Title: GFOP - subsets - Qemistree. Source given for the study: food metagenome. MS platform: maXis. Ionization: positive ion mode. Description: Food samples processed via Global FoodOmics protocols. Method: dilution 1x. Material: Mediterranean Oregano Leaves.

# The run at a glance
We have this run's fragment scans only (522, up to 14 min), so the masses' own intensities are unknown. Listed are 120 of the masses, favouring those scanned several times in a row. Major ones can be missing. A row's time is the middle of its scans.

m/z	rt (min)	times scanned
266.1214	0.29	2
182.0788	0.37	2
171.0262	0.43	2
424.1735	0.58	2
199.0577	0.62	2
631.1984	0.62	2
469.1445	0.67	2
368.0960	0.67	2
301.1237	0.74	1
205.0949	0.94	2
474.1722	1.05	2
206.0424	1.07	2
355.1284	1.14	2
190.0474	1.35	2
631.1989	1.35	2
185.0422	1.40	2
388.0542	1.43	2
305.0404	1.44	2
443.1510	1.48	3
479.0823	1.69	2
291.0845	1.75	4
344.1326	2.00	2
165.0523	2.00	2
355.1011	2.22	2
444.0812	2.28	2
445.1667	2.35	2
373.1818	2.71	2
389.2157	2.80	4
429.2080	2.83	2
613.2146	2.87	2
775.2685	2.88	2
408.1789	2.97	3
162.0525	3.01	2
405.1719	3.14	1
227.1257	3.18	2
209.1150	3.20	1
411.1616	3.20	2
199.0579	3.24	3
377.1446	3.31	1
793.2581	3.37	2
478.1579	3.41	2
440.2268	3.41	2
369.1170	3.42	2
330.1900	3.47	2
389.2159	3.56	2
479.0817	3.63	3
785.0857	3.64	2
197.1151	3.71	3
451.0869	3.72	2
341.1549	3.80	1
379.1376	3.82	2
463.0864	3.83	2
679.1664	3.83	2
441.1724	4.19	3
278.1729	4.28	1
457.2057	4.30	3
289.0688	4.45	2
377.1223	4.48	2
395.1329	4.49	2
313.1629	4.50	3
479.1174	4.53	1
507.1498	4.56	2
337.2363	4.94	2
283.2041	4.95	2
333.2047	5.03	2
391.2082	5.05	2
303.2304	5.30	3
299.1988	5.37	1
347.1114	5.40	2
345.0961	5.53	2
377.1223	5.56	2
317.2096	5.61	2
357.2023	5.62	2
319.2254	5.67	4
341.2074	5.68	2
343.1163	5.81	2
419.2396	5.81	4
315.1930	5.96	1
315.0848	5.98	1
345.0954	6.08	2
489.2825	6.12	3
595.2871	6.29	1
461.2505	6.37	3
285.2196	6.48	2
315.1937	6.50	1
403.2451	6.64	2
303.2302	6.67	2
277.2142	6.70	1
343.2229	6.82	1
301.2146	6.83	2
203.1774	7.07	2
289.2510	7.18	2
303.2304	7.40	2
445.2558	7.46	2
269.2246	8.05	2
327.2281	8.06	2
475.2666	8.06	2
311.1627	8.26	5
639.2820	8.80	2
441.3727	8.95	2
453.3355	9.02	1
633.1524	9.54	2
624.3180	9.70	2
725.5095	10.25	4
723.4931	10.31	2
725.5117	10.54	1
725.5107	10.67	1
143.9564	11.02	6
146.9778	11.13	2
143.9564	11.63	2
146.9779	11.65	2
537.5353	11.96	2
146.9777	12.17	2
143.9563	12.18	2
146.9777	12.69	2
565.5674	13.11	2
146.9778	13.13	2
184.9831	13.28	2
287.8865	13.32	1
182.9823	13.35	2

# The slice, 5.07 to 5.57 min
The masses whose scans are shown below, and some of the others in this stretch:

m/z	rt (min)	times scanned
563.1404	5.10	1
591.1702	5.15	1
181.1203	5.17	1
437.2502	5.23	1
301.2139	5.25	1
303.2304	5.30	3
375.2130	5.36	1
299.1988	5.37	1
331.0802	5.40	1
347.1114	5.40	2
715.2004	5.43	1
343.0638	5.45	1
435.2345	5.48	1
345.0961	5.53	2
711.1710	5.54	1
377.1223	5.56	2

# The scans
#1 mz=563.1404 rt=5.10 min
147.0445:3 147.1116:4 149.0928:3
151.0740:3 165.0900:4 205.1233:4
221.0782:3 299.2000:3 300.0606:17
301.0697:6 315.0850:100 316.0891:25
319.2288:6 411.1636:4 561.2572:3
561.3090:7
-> C26H27O14+; most likely C26H26O14 as [M+H]+. No structure assigned. Class: Isoflavonoids.
Annotated peaks: m/z 315.0850 C17H15O6+; m/z 301.0697 C16H13O6+

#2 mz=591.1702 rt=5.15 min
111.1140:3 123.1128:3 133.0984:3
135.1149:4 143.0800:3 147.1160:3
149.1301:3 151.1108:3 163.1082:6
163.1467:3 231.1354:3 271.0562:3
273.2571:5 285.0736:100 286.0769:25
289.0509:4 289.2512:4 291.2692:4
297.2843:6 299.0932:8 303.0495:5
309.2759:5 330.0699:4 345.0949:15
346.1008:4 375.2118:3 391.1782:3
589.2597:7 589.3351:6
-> The ion is C28H31O14+.
Annotated peaks: m/z 345.0949 C18H17O7+; m/z 299.0932 C10H19O10+; m/z 289.0509 C11H13O9+; m/z 285.0736 C16H13O5+; m/z 163.1082 C11H15O+

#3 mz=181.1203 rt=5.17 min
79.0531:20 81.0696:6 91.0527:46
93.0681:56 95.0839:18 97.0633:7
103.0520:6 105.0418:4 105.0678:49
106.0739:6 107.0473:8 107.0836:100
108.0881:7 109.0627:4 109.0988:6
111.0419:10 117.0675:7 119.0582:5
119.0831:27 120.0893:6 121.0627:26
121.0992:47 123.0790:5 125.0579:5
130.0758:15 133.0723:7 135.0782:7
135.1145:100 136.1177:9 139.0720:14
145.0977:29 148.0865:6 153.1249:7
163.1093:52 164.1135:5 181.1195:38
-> Likely Dihydroactinidiolide, CC1(C)CCCC2(C)OC(=O)C=C12 (C11H16O2, [M+H]+). Class: Benzofurans.
Annotated peaks: m/z 181.1195 C11H17O2+ (precursor); m/z 163.1093 C11H15O+ loss of H2O; m/z 153.1249 C10H17O+ loss of CO; m/z 135.1145 C10H15+ loss of CH2O2; m/z 135.0782 C9H11O+ loss of C2H6O; m/z 125.0579 C7H9O2+ loss of C4H8; m/z 123.0790 C8H11O+ loss of C3H6O; m/z 121.0992 C9H13+ loss of C2H4O2; m/z 121.0627 C8H9O+ loss of C3H8O; m/z 119.0831 C9H11+ loss of C2H6O2; m/z 117.0675 C9H9+; m/z 111.0419 C6H7O2+ loss of C5H10; m/z 109.0988 C8H13+ loss of C3H4O2; m/z 109.0627 C7H9O+ loss of C4H8O; m/z 107.0836 C8H11+ loss of C3H6O2; m/z 107.0473 C7H7O+ loss of C4H10O; m/z 105.0678 C8H9+ loss of C3H8O2; m/z 103.0520 C8H7+; m/z 97.0633 C6H9O+ loss of C5H8O; m/z 95.0839 C7H11+ loss of C4H6O2; m/z 93.0681 C7H9+ loss of C4H8O2; m/z 91.0527 C7H7+ loss of C4H10O2; m/z 81.0696 C6H9+ loss of C5H8O2; m/z 79.0531 C6H7+ loss of C5H10O2
Ranked candidates for C11H16O2 [M+H]+: Dihydroactinidiolide, CC1(C)CCCC2(C)OC(=O)C=C12 (80%); something else (20%)

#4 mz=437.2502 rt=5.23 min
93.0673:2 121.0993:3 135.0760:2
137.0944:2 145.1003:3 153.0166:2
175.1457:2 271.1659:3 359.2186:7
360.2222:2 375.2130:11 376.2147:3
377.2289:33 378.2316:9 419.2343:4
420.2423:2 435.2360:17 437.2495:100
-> Tentative composition C22H38NaO7+.
Annotated peaks: m/z 437.2495 C22H38NaO7+ (precursor); m/z 419.2343 C22H36NaO6+ loss of H2O; m/z 271.1659 C16H24NaO2+ loss of C6H14O5; m/z 153.0166 C7H5O4+; m/z 145.1003 C11H13+; m/z 137.0944 C9H13O+; m/z 135.0760 C7H12NaO+; m/z 121.0993 C9H13+

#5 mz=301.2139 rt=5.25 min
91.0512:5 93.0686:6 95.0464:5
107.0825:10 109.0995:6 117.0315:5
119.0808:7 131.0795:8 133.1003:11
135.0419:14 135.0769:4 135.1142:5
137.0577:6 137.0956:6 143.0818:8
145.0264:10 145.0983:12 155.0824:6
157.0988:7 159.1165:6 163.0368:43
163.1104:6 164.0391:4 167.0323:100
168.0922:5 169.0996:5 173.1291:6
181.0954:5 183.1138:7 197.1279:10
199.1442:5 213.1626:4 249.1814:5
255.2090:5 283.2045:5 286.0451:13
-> Tentative composition C20H29O2+. Much of the strong signal is not assigned to this ion.

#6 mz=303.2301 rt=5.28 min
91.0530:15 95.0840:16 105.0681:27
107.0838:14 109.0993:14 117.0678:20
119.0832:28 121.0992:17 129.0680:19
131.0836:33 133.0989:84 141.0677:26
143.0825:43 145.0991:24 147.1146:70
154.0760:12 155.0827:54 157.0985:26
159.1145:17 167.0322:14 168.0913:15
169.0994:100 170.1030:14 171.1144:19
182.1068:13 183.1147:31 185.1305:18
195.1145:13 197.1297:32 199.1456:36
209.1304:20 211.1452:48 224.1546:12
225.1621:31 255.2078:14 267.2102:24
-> The ion is C20H31O2+.
Annotated peaks: m/z 267.2102 C20H27+ loss of 2 H2O; m/z 255.2078 C19H27+ loss of CH4O2; m/z 225.1621 C17H21+; m/z 199.1456 C15H19+ loss of C5H12O2; m/z 185.1305 C14H17+ loss of C6H14O2; m/z 171.1144 C13H15+ loss of C7H16O2; m/z 159.1145 C12H15+ loss of C8H16O2; m/z 157.0985 C12H13+ loss of C8H18O2; m/z 155.0827 C12H11+; m/z 147.1146 C11H15+ loss of C9H16O2; m/z 145.0991 C11H13+ loss of C9H18O2; m/z 143.0825 C11H11+ loss of C9H20O2; m/z 141.0677 C11H9+; m/z 133.0989 C10H13+ loss of C10H18O2; m/z 131.0836 C10H11+ loss of C10H20O2; m/z 129.0680 C10H9+ loss of C10H22O2; m/z 121.0992 C9H13+ loss of C11H18O2; m/z 119.0832 C9H11+ loss of C11H20O2; m/z 117.0678 C9H9+ loss of C11H22O2; m/z 109.0993 C8H13+ loss of C12H18O2; m/z 107.0838 C8H11+ loss of C12H20O2; m/z 105.0681 C8H9+ loss of C12H22O2; m/z 95.0840 C7H11+; m/z 91.0530 C7H7+

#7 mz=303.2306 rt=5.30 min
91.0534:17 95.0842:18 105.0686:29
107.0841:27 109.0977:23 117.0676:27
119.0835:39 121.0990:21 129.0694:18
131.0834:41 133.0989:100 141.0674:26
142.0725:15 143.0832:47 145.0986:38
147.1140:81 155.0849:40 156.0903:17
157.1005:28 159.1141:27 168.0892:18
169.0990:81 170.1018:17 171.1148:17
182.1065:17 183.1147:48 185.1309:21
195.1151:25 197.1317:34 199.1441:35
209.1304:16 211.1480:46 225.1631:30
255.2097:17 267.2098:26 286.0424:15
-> The ion is C20H31O2+.
Annotated peaks: m/z 267.2098 C20H27+ loss of 2 H2O; m/z 255.2097 C19H27+ loss of CH4O2; m/z 225.1631 C17H21+; m/z 199.1441 C15H19+ loss of C5H12O2; m/z 185.1309 C14H17+ loss of C6H14O2; m/z 171.1148 C13H15+ loss of C7H16O2; m/z 159.1141 C12H15+ loss of C8H16O2; m/z 157.1005 C12H13+ loss of C8H18O2; m/z 155.0849 C12H11+; m/z 147.1140 C11H15+ loss of C9H16O2; m/z 145.0986 C11H13+ loss of C9H18O2; m/z 143.0832 C11H11+ loss of C9H20O2; m/z 141.0674 C11H9+; m/z 133.0989 C10H13+ loss of C10H18O2; m/z 131.0834 C10H11+ loss of C10H20O2; m/z 129.0694 C10H9+ loss of C10H22O2; m/z 121.0990 C9H13+ loss of C11H18O2; m/z 119.0835 C9H11+ loss of C11H20O2; m/z 117.0676 C9H9+ loss of C11H22O2; m/z 107.0841 C8H11+ loss of C12H20O2; m/z 105.0686 C8H9+ loss of C12H22O2; m/z 95.0842 C7H11+; m/z 91.0534 C7H7+

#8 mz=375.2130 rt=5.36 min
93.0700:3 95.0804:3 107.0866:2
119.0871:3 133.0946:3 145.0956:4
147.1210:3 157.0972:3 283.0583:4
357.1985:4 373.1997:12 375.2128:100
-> C20H32NaO5+; most likely C20H32O5 as [M+Na]+. No structure assigned.

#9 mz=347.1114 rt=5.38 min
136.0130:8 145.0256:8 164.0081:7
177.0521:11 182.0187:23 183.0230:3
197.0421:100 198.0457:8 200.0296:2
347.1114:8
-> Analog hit: 2',3-Dihydroxy-4,4',6'-Trimethoxychalcone | COc1cc(O)c(C(=O)C=Cc2ccc(OC)c(O)c2)c(OC)c1 | [M+H]+ | delta +15.9949 | +O. 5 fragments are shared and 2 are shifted. Likely C18H18O7, observed as [M+H]+. Likely change: an extra oxygen (hydroxylated or oxidized form). The scaffold is a hypothesis.
Annotated peaks: m/z 347.1114 C18H19O7+ (precursor); m/z 197.0421 C9H9O5+ loss of C9H10O2; m/z 177.0521 C10H9O3+ loss of C8H10O4; m/z 145.0256 C9H5O2+

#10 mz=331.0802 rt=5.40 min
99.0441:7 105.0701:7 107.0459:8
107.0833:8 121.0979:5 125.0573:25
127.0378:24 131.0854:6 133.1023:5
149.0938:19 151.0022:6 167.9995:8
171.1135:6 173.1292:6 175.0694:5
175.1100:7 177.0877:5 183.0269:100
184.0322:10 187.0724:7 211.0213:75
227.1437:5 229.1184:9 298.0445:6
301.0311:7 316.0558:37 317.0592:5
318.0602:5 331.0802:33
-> Tentative composition C17H15O7+.
Annotated peaks: m/z 331.0802 C17H15O7+ (precursor); m/z 301.0311 C15H9O7+ loss of C2H6; m/z 211.0213 C9H7O6+ loss of C8H8O; m/z 187.0724 C12H11O2+ loss of C5H4O5; m/z 183.0269 C8H7O5+ loss of C9H8O2; m/z 131.0854 C10H11+ loss of C7H4O7; m/z 127.0378 C6H7O3+; m/z 125.0573 C7H9O2+; m/z 105.0701 C8H9+; m/z 99.0441 C5H7O2+

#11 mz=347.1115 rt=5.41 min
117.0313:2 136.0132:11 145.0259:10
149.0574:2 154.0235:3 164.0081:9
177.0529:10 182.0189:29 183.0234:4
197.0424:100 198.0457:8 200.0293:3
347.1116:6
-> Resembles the [M+H]+ spectrum of 2',3-Dihydroxy-4,4',6'-Trimethoxychalcone (COc1cc(O)c(C(=O)C=Cc2ccc(OC)c(O)c2)c(OC)c1, m/z 331.1176); the precursor differs by +O. (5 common, 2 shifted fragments) Likely C18H18O7, observed as [M+H]+. Treat the relationship as a lead only.
Annotated peaks: m/z 347.1116 C18H19O7+ (precursor); m/z 197.0424 C9H9O5+ loss of C9H10O2; m/z 177.0529 C10H9O3+ loss of C8H10O4; m/z 149.0574 C9H9O2+ loss of C9H10O5; m/z 145.0259 C9H5O2+; m/z 117.0313 C8H5O+

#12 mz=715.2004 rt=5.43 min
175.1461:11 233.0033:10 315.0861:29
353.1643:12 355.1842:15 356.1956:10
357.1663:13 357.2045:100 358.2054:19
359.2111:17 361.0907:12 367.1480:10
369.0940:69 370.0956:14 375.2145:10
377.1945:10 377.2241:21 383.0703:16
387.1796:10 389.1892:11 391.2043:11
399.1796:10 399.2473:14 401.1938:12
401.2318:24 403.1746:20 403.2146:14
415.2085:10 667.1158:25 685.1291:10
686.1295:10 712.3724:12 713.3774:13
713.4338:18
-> Elutes with scan 9, and the two masses fit one molecule, C18H18O7, as [M+H]+ there and [2M+Na]+ here. The ion is then C36H36NaO14+.
Annotated peaks: m/z 377.1945 C21H29O6+; m/z 175.1461 C13H19+

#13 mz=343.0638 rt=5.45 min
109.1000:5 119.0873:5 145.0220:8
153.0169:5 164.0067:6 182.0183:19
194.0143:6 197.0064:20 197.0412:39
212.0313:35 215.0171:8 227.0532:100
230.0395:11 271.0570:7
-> Neutral losses: C6H10O4 to 197.0064. Tentative formulas, best first: C11H17N2NaO7P+, score 0.09.

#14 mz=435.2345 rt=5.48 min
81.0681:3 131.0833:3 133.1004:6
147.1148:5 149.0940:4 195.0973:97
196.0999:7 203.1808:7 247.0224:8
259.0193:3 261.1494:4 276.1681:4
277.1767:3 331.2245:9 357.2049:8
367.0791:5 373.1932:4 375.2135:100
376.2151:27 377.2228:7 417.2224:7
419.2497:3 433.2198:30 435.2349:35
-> Tentative composition C22H36NaO7+.
Annotated peaks: m/z 435.2349 C22H36NaO7+ (precursor); m/z 417.2224 C22H34NaO6+ loss of H2O; m/z 377.2228 C20H34NaO5+ loss of C2H2O2; m/z 357.2049 C22H29O4+; m/z 331.2245 C21H31O3+; m/z 147.1148 C11H15+; m/z 133.1004 C10H13+

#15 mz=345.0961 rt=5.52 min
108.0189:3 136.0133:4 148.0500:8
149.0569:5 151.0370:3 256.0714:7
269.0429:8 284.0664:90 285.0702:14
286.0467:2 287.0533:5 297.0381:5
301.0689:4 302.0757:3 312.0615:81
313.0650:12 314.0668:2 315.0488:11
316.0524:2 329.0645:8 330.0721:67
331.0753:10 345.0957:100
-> C18H17O7+; most likely C18H16O7 as [M+H]+. No structure assigned. Class: Flavonoids.
Annotated peaks: m/z 345.0957 C18H17O7+ (precursor); m/z 329.0645 C17H13O7+ loss of CH4; m/z 315.0488 C16H11O7+ loss of C2H6; m/z 301.0689 C16H13O6+ loss of C2H4O; m/z 297.0381 C16H9O6+; m/z 287.0533 C15H11O6+ loss of C3H6O; m/z 269.0429 C15H9O5+ loss of C3H8O2; m/z 149.0569 C9H9O2+ loss of C9H8O5
Ranked candidates for C18H16O7 [M+H]+: Cirsilineol, COc1cc(-c2cc(=O)c3c(O)c(OC)c(OC)cc3o2)ccc1O (50%); Eupatorin, COc1ccc(-c2cc(=O)c3c(O)c(OC)c(OC)cc3o2)cc1O (31%); something else (19%)

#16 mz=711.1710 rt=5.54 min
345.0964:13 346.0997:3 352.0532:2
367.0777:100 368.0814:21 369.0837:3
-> Elutes with scan 15, and the two masses fit one molecule, C18H16O7, as [M+H]+ there and [2M+Na]+ here. That would make the ion C36H32NaO14+.

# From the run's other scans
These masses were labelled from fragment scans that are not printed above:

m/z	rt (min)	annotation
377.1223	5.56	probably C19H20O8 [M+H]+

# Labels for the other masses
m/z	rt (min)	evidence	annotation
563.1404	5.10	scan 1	probably C26H26O14 [M+H]+
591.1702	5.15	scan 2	C28H31O14+
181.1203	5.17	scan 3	likely Dihydroactinidiolide, C11H16O2 [M+H]+
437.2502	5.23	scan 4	tentatively C22H38NaO7+
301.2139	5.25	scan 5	tentatively C20H29O2+ (the spectrum may be mixed)
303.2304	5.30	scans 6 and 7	C20H31O2+
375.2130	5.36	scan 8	probably C20H32O5 [M+Na]+
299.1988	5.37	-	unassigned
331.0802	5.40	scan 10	tentatively C17H15O7+
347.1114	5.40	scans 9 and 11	probably C18H18O7 [M+H]+
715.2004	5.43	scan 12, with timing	probably [2M+Na]+ of the molecule that gives 347.1114 (C18H18O7)
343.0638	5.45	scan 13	unassigned
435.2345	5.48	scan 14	tentatively C22H36NaO7+
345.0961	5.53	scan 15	probably C18H16O7 [M+H]+
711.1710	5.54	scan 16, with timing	probably [2M+Na]+ of the molecule that gives 345.0961 (C18H16O7)

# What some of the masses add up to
- At 5.40 min, 2 masses probably come from one molecule, C18H18O7: 347.1114 [M+H]+ and 715.2004 [2M+Na]+.
- At 5.53 min, 2 masses probably come from one molecule, C18H16O7: 345.0961 [M+H]+ and 711.1710 [2M+Na]+.